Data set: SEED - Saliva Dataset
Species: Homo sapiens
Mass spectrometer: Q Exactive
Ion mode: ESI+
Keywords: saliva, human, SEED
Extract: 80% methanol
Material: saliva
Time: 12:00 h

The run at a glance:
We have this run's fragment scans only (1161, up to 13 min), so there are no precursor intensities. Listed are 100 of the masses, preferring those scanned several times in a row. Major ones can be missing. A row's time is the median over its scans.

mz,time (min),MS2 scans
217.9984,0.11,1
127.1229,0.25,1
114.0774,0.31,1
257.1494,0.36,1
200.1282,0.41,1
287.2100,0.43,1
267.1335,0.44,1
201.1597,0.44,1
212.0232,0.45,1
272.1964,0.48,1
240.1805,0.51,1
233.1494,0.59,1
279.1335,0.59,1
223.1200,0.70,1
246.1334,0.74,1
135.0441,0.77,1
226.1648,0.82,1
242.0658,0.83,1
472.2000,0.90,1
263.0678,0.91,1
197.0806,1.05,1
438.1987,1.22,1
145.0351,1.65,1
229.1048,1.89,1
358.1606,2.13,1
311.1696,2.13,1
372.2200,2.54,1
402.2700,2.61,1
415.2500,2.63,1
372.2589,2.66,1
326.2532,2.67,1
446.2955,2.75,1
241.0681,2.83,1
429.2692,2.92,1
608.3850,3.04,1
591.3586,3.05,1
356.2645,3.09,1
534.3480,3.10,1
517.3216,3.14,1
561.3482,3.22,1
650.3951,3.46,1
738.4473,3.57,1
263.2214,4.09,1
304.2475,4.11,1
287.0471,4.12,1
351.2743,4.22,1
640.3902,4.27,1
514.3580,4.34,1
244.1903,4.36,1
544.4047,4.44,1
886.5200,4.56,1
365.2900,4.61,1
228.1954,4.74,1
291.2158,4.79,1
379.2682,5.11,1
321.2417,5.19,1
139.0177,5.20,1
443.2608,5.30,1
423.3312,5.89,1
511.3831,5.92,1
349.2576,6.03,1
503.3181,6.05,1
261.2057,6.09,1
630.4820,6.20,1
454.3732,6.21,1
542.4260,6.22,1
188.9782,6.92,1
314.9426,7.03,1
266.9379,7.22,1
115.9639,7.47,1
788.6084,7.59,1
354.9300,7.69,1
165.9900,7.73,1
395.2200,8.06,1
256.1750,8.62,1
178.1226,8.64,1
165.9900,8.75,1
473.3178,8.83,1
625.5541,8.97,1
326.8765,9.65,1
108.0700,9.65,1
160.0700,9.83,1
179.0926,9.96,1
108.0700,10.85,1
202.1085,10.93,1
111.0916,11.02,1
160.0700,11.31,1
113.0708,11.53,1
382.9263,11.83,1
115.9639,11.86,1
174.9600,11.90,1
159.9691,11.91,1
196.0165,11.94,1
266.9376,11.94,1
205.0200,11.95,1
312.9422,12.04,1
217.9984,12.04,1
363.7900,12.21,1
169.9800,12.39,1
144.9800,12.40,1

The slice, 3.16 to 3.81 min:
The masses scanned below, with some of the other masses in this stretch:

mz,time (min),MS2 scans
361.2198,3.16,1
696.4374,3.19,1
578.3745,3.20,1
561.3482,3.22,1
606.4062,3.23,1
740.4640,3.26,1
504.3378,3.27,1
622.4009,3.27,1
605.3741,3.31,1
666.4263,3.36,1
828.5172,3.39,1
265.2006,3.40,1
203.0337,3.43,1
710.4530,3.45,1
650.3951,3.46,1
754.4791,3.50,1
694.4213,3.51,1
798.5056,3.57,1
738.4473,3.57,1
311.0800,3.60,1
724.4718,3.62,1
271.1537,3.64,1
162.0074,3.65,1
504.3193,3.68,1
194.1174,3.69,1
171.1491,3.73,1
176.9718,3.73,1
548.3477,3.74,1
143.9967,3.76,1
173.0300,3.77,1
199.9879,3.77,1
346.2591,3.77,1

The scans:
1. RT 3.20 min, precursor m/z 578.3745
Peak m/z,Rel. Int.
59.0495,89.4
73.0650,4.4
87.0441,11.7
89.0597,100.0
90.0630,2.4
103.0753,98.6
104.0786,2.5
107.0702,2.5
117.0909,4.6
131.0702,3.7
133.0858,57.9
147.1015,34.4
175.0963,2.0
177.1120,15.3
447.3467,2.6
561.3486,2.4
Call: [M+NH4]+ of C25H52O13, probably COCCOCCOCCOCCOCCOCCOCCOCCOCCOCCOCCOCCO. (p = 0.73).
Annotated peaks:
59.0495 C3H7O+
73.0650 C4H9O+
87.0441 C4H7O2+
89.0597 C4H9O2+
103.0753 C5H11O2+ from *CCOCCOC
117.0909 C6H13O2+
133.0858 C6H13O3+
147.1015 C7H15O3+ from *CCOCCOCCOC
177.1120 C8H17O4+
Possible structures for C25H52O13 [M+NH4]+ (probability):
COCCOCCOCCOCCOCCOCCOCCOCCOCCOCCOCCOCCO 0.73
not listed 0.27

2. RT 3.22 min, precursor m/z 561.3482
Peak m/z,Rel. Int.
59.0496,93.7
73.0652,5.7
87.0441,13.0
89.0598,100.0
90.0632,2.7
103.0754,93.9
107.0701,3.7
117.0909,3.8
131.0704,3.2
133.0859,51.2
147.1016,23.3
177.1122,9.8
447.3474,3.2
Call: Comes out with scan 1, and the two masses fit one molecule, C25H52O13, as [M+NH4]+ there and [M+H]+ here. [M+H]+ of C25H52O13; best candidate, uncertain: COCCOCCOCCOCCOCCOCCOCCOCCOCCOCCOCCOCCO. (p = 0.63).
Annotated peaks:
59.0496 C3H7O+
73.0652 C4H9O+
87.0441 C4H7O2+
89.0598 C4H9O2+
103.0754 C5H11O2+
133.0859 C6H13O3+
147.1016 C7H15O3+
177.1122 C8H17O4+
Possible structures for C25H52O13 [M+H]+ (probability):
COCCOCCOCCOCCOCCOCCOCCOCCOCCOCCOCCOCCO 0.63
not listed 0.37

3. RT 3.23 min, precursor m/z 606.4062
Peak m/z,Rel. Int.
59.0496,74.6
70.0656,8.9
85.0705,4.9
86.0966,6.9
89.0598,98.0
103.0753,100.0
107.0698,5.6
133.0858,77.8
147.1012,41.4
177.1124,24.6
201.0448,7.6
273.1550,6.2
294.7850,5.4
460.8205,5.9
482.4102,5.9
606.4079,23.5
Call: Likely formula C27H56O13 ([M+NH4]+, ion C27H60NO13+). (p = 0.81). Likely class: Organooxygen compounds.
Annotated peaks:
59.0496 C3H7O+
89.0598 C4H9O2+
103.0753 C5H11O2+
107.0698 C4H11O3+
133.0858 C6H13O3+
147.1012 C7H15O3+
177.1124 C8H17O4+
606.4079 C27H60NO13+ (precursor)
Possible structures for C27H56O13 [M+NH4]+ (probability):
CCOCCOCCOCCOCCOCCOCCOCCOCCOCCOCCOCCOCCOC 0.07
CCCOCCOCCOCCOCCOCCOCCOCCOCCOCCOCCOCCOCCO 0.05
not listed 0.88

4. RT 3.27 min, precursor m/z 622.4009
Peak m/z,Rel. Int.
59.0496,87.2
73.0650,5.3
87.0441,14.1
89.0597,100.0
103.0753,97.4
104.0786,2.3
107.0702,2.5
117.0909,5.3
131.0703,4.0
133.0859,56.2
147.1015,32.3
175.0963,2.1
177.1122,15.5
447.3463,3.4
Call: [M+NH4]+ of C27H56O14; best candidate, uncertain: COCCOCCOCCOCCOCCOCCOCCOCCOCCOCCOCCOCCOCCO. (p = 0.65).
Annotated peaks:
59.0496 C3H7O+
73.0650 C4H9O+
87.0441 C4H7O2+
89.0597 C4H9O2+
103.0753 C5H11O2+
117.0909 C6H13O2+
133.0859 C6H13O3+
147.1015 C7H15O3+
177.1122 C8H17O4+
Possible structures for C27H56O14 [M+NH4]+ (probability):
COCCOCCOCCOCCOCCOCCOCCOCCOCCOCCOCCOCCOCCO 0.65
not listed 0.35

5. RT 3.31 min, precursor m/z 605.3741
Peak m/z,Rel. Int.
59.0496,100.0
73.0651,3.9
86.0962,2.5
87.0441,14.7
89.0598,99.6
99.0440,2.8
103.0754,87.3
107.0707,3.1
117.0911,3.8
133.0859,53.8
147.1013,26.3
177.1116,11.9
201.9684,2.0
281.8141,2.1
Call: Comes out with scan 4, and the two masses fit one molecule, C27H56O14, as [M+NH4]+ there and [M+H]+ here. That would make the ion C27H57O14+.
Annotated peaks:
59.0496 C3H7O+
87.0441 C4H7O2+
89.0598 C4H9O2+
103.0754 C5H11O2+
133.0859 C6H13O3+
147.1013 C7H15O3+
177.1116 C8H17O4+

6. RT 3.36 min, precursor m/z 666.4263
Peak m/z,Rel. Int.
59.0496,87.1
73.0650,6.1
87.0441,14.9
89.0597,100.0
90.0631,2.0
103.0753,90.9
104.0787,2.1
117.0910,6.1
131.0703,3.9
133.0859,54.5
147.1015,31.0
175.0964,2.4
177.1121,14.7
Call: [M+NH4]+ of C29H60O15, probably COCCOCCOCCOCCOCCOCCOCCOCCOCCOCCOCCOCCOCCOCCO. (p = 0.70).
Annotated peaks:
59.0496 C3H7O+
73.0650 C4H9O+
87.0441 C4H7O2+
89.0597 C4H9O2+
103.0753 C5H11O2+ from *CCOCCOC
117.0910 C6H13O2+
133.0859 C6H13O3+
147.1015 C7H15O3+ from *CCOCCOCCOC
177.1121 C8H17O4+
Possible structures for C29H60O15 [M+NH4]+ (probability):
COCCOCCOCCOCCOCCOCCOCCOCCOCCOCCOCCOCCOCCOCCO 0.70
not listed 0.30

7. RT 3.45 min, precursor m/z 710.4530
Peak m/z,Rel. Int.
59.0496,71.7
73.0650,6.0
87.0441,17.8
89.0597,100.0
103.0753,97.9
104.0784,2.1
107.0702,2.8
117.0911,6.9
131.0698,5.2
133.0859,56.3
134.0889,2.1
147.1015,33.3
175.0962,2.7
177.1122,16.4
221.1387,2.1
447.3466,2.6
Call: [M+NH4]+ of C31H64O16; best candidate, uncertain: COCCOCCOCCOCCOCCOCCOCCOCCOCCOCCOCCOCCOCCOCCOCCO. (p = 0.53).
Annotated peaks:
59.0496 C3H7O+
73.0650 C4H9O+
87.0441 C4H7O2+
89.0597 C4H9O2+
103.0753 C5H11O2+
117.0911 C6H13O2+
131.0698 C6H11O3+
133.0859 C6H13O3+
147.1015 C7H15O3+
177.1122 C8H17O4+
Possible structures for C31H64O16 [M+NH4]+ (probability):
COCCOCCOCCOCCOCCOCCOCCOCCOCCOCCOCCOCCOCCOCCOCCO 0.53
not listed 0.47

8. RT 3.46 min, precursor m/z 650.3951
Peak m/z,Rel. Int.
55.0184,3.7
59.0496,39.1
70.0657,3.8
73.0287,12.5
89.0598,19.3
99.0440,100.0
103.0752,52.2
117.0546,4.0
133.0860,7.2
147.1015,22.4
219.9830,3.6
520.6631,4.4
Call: [M+NH4]+ of C28H56O15; best candidate, uncertain: COCCOCCOCCOCCOCCOCCOCCOCCOCCOCCOCCOCCOCCC(=O)O. (p = 0.60).
Annotated peaks:
59.0496 C3H7O+
73.0287 C3H5O2+
89.0598 C4H9O2+
99.0440 C5H7O2+
103.0752 C5H11O2+
117.0546 C5H9O3+
133.0860 C6H13O3+
147.1015 C7H15O3+
Possible structures for C28H56O15 [M+NH4]+ (probability):
COCCOCCOCCOCCOCCOCCOCCOCCOCCOCCOCCOCCOCCC(=O)O 0.60
COCCOCCOCCOCCOCCOCCOCCOCCOCCOCCOCCOCCOCC(=O)OC 0.04
not listed 0.36

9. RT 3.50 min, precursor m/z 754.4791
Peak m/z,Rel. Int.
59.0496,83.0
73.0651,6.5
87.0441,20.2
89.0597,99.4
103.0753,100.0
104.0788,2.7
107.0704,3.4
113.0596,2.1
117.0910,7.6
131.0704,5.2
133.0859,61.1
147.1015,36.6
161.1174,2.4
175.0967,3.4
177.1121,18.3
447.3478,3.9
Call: Likely formula C33H68O17 ([M+NH4]+, ion C33H72NO17+). (p = 0.91).
Annotated peaks:
59.0496 C3H7O+
73.0651 C4H9O+
87.0441 C4H7O2+
89.0597 C4H9O2+
103.0753 C5H11O2+
117.0910 C6H13O2+
131.0704 C6H11O3+
133.0859 C6H13O3+
147.1015 C7H15O3+
177.1121 C8H17O4+
Possible structures for C33H68O17 [M+NH4]+ (probability):
COCCOCCOCCOCCOCCOCCOCCOCCOCCOCCOCCOCCOCCOCCOCCOCCO 0.49
OCCCOCCOCCOCCOCCOCCOCCOCCOCCOCCOCCOCCOCCOCCOCCOCCO 0.06
not listed 0.45

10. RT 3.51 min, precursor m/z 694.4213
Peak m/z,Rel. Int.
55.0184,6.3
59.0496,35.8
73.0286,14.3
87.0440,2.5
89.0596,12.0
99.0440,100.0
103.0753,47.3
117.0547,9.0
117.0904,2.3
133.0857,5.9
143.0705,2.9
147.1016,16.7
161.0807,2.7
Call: Candidate ion formulas, none certain: C30H64NO16+ 0.31. Small ions: 147.1016 C7H15O3+, 117.0547 C5H9O3+, 103.0753 C5H11O2+, 99.0440 C5H7O2+, 89.0596 C4H9O2+, 73.0286 C3H5O2+, 59.0496 C3H7O+, 55.0184 C3H3O+.

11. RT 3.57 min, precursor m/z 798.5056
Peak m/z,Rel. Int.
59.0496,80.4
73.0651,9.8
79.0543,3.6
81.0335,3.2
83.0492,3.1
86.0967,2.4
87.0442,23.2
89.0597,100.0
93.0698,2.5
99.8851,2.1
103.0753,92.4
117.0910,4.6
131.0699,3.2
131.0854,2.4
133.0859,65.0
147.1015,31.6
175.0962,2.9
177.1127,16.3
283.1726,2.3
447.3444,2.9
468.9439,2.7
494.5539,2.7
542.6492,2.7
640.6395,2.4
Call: Likely formula C35H72O18 ([M+NH4]+, ion C35H76NO18+). (p = 0.90).
Annotated peaks:
59.0496 C3H7O+
73.0651 C4H9O+
87.0442 C4H7O2+
89.0597 C4H9O2+
103.0753 C5H11O2+
117.0910 C6H13O2+
133.0859 C6H13O3+
147.1015 C7H15O3+
177.1127 C8H17O4+
Possible structures for C35H72O18 [M+NH4]+ (probability):
COCCOCCOCCOCCOCCOCCOCCOCCOCCOCCOCCOCCOCCOCCOCCOCCOCCO 0.45
COCCOCCOCCOCCOCC(COCCOCCOCCOCCOC)(COCCOCCOCCOCCOC)COCC(O)CO 0.04
not listed 0.51

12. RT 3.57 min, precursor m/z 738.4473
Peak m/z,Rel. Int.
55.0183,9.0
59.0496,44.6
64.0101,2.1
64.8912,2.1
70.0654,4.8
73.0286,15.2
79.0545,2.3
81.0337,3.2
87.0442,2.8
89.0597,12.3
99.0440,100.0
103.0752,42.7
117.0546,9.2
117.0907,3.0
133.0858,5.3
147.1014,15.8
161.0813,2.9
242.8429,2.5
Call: Candidate ion formulas, none certain: C32H68NO17+ 0.38. Small ions: 147.1014 C7H15O3+, 133.0858 C6H13O3+, 117.0546 C5H9O3+, 103.0752 C5H11O2+, 99.0440 C5H7O2+, 89.0597 C4H9O2+, 73.0286 C3H5O2+, 59.0496 C3H7O+, 55.0183 C3H3O+.

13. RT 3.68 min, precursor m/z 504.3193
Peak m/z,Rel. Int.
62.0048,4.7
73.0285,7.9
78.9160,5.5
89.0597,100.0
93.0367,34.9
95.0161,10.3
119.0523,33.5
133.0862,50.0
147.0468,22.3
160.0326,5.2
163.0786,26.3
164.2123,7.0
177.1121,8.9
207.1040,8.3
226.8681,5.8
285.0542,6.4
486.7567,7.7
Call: Small ions: 133.0862 C6H13O3+, 89.0597 C4H9O2+, 73.0285 C3H5O2+.

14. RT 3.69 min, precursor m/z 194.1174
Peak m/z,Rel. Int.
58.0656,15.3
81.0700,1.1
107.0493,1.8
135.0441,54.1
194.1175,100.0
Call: [M]+ of C11H16NO2; best candidate, uncertain: (4-carboxyphenyl)methyl-trimethylazanium, C[N+](C)(C)Cc1ccc(C(=O)O)cc1. (p = 0.58).
Annotated peaks:
58.0656 C3H8N+ (C8H8O2 lost)
135.0441 C8H7O2+ (C3H9N lost)
194.1175 C11H16NO2+ (precursor)
Possible structures for C11H16NO2 [M]+ (probability):
(4-carboxyphenyl)methyl-trimethylazanium, C[N+](C)(C)Cc1ccc(C(=O)O)cc1 0.58
(3-carboxyphenyl)methyl-trimethylazanium, C[N+](C)(C)Cc1cccc(C(=O)O)c1 0.06
not listed 0.36

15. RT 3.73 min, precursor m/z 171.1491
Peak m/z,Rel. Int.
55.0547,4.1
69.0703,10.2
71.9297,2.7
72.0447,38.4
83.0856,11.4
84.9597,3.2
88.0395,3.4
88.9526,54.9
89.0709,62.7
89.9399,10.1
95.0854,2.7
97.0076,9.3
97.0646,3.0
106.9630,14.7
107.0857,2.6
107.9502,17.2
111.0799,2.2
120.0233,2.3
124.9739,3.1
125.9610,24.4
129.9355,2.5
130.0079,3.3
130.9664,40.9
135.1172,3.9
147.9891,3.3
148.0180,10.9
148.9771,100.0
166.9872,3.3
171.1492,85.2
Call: Ion formula probably C9H19N2O+. Some main peaks are unassigned, so the spectrum may be mixed.

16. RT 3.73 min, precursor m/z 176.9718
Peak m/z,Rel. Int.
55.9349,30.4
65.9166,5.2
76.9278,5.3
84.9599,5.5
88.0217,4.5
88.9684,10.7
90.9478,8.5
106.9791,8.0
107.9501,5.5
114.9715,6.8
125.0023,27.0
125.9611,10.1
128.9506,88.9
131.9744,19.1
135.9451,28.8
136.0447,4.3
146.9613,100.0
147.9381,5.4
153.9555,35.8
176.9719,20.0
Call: Reads as inorganic or metal-containing ion. (p = 0.80)

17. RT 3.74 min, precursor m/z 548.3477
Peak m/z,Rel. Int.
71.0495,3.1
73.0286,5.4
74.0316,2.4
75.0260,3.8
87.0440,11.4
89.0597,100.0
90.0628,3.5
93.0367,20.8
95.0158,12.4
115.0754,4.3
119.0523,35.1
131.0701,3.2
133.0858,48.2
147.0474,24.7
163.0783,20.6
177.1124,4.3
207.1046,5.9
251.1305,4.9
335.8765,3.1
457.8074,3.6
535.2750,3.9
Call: Small ions: 133.0858 C6H13O3+, 89.0597 C4H9O2+, 87.0440 C4H7O2+, 73.0286 C3H5O2+.

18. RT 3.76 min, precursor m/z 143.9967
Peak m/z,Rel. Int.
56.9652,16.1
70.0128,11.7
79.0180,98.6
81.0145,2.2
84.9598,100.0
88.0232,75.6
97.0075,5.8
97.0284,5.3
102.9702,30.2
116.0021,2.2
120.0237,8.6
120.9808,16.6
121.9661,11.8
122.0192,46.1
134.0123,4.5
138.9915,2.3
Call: Small ions: 97.0284 C5H5O2+, 79.0180 C5H3O+.

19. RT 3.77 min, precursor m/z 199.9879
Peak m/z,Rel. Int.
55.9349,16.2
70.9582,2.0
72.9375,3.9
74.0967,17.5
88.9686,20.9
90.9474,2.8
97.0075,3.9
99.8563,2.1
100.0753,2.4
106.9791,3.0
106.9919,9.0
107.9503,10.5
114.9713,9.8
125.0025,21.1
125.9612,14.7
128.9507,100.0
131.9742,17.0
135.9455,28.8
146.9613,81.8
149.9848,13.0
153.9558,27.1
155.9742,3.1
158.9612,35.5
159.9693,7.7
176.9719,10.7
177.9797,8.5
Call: Reads as inorganic or metal-containing ion. (p = 0.80)

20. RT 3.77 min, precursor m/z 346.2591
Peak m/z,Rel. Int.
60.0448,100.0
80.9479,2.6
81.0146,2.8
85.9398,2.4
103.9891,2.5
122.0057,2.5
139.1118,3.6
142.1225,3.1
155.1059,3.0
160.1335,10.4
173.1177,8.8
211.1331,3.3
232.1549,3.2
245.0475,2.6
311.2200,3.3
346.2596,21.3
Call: Ion formula probably C18H36NO5+. A better scan would help confirm this. (p = 0.74).
Annotated peaks:
60.0448 C2H6NO+
160.1335 C8H18NO2+ (C10H18O3 lost)
173.1177 C9H17O3+ (C9H19NO2 lost)
346.2596 C18H36NO5+ (precursor)

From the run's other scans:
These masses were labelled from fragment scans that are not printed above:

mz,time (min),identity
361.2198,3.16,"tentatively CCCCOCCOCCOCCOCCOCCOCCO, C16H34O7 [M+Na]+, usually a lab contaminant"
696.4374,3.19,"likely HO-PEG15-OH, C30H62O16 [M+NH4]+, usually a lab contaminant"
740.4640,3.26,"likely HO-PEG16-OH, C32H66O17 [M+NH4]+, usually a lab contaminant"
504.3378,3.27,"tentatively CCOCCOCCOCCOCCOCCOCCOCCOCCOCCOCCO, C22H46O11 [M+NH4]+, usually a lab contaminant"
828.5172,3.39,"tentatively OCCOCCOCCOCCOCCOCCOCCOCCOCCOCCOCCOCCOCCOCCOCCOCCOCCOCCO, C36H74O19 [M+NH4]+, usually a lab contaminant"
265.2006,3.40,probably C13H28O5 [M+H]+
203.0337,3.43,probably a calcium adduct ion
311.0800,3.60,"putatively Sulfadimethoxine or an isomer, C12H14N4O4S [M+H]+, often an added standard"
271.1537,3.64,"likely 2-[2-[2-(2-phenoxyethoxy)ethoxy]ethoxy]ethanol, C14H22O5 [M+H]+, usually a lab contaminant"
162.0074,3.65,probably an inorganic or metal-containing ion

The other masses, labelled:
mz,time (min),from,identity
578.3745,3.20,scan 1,"likely COCCOCCOCCOCCOCCOCCOCCOCCOCCOCCOCCOCCO, C25H52O13 [M+NH4]+, usually a lab contaminant"
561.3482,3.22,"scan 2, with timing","probably [M+H]+ of the molecule that gives 578.3745 (likely COCCOCCOCCOCCOCCOCCOCCOCCOCCOCCOCCOCCO), usually a lab contaminant"
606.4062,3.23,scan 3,probably C27H56O13 [M+NH4]+
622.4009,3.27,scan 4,"tentatively COCCOCCOCCOCCOCCOCCOCCOCCOCCOCCOCCOCCOCCO, C27H56O14 [M+NH4]+, usually a lab contaminant"
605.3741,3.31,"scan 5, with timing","probably [M+H]+ of the molecule that gives 622.4009 (tentatively COCCOCCOCCOCCOCCOCCOCCOCCOCCOCCOCCOCCOCCO), usually a lab contaminant"
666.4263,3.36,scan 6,"likely COCCOCCOCCOCCOCCOCCOCCOCCOCCOCCOCCOCCOCCOCCO, C29H60O15 [M+NH4]+, usually a lab contaminant"
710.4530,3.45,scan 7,"tentatively COCCOCCOCCOCCOCCOCCOCCOCCOCCOCCOCCOCCOCCOCCOCCO, C31H64O16 [M+NH4]+, usually a lab contaminant"
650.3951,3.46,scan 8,"tentatively COCCOCCOCCOCCOCCOCCOCCOCCOCCOCCOCCOCCOCCC(=O)O, C28H56O15 [M+NH4]+, usually a lab contaminant"
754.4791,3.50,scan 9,"probably C33H68O17 [M+NH4]+, in a PEG-type series, so probably a contaminant"
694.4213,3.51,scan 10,no label
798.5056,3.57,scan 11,"probably C35H72O18 [M+NH4]+, in a PEG-type series, so probably a contaminant"
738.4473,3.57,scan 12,no label
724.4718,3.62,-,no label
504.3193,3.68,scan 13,no label
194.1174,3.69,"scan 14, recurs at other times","tentatively (4-carboxyphenyl)methyl-trimethylazanium, C11H16NO2 [M]+, usually a lab contaminant (perhaps background, or a peak's tail)"
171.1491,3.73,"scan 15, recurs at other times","tentatively C9H19N2O+ (the spectrum may be mixed) (perhaps background, or a peak's tail)"
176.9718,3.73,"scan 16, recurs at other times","probably an inorganic or metal-containing ion (perhaps background, or a peak's tail)"
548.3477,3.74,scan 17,no label
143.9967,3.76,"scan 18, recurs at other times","no label (perhaps background, or a peak's tail)"
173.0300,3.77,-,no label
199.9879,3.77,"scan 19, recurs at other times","probably an inorganic or metal-containing ion (perhaps background, or a peak's tail)"
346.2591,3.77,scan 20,tentatively C18H36NO5+

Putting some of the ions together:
- At 3.20 min, 2 masses probably come from one molecule, likely COCCOCCOCCOCCOCCOCCOCCOCCOCCOCCOCCOCCO (C25H52O13), usually a lab contaminant: 578.3745 [M+NH4]+ and 561.3482 [M+H]+.
- At 3.27 min, 2 masses probably come from one molecule, tentatively COCCOCCOCCOCCOCCOCCOCCOCCOCCOCCOCCOCCOCCO (C27H56O14), usually a lab contaminant: 622.4009 [M+NH4]+ and 605.3741 [M+H]+.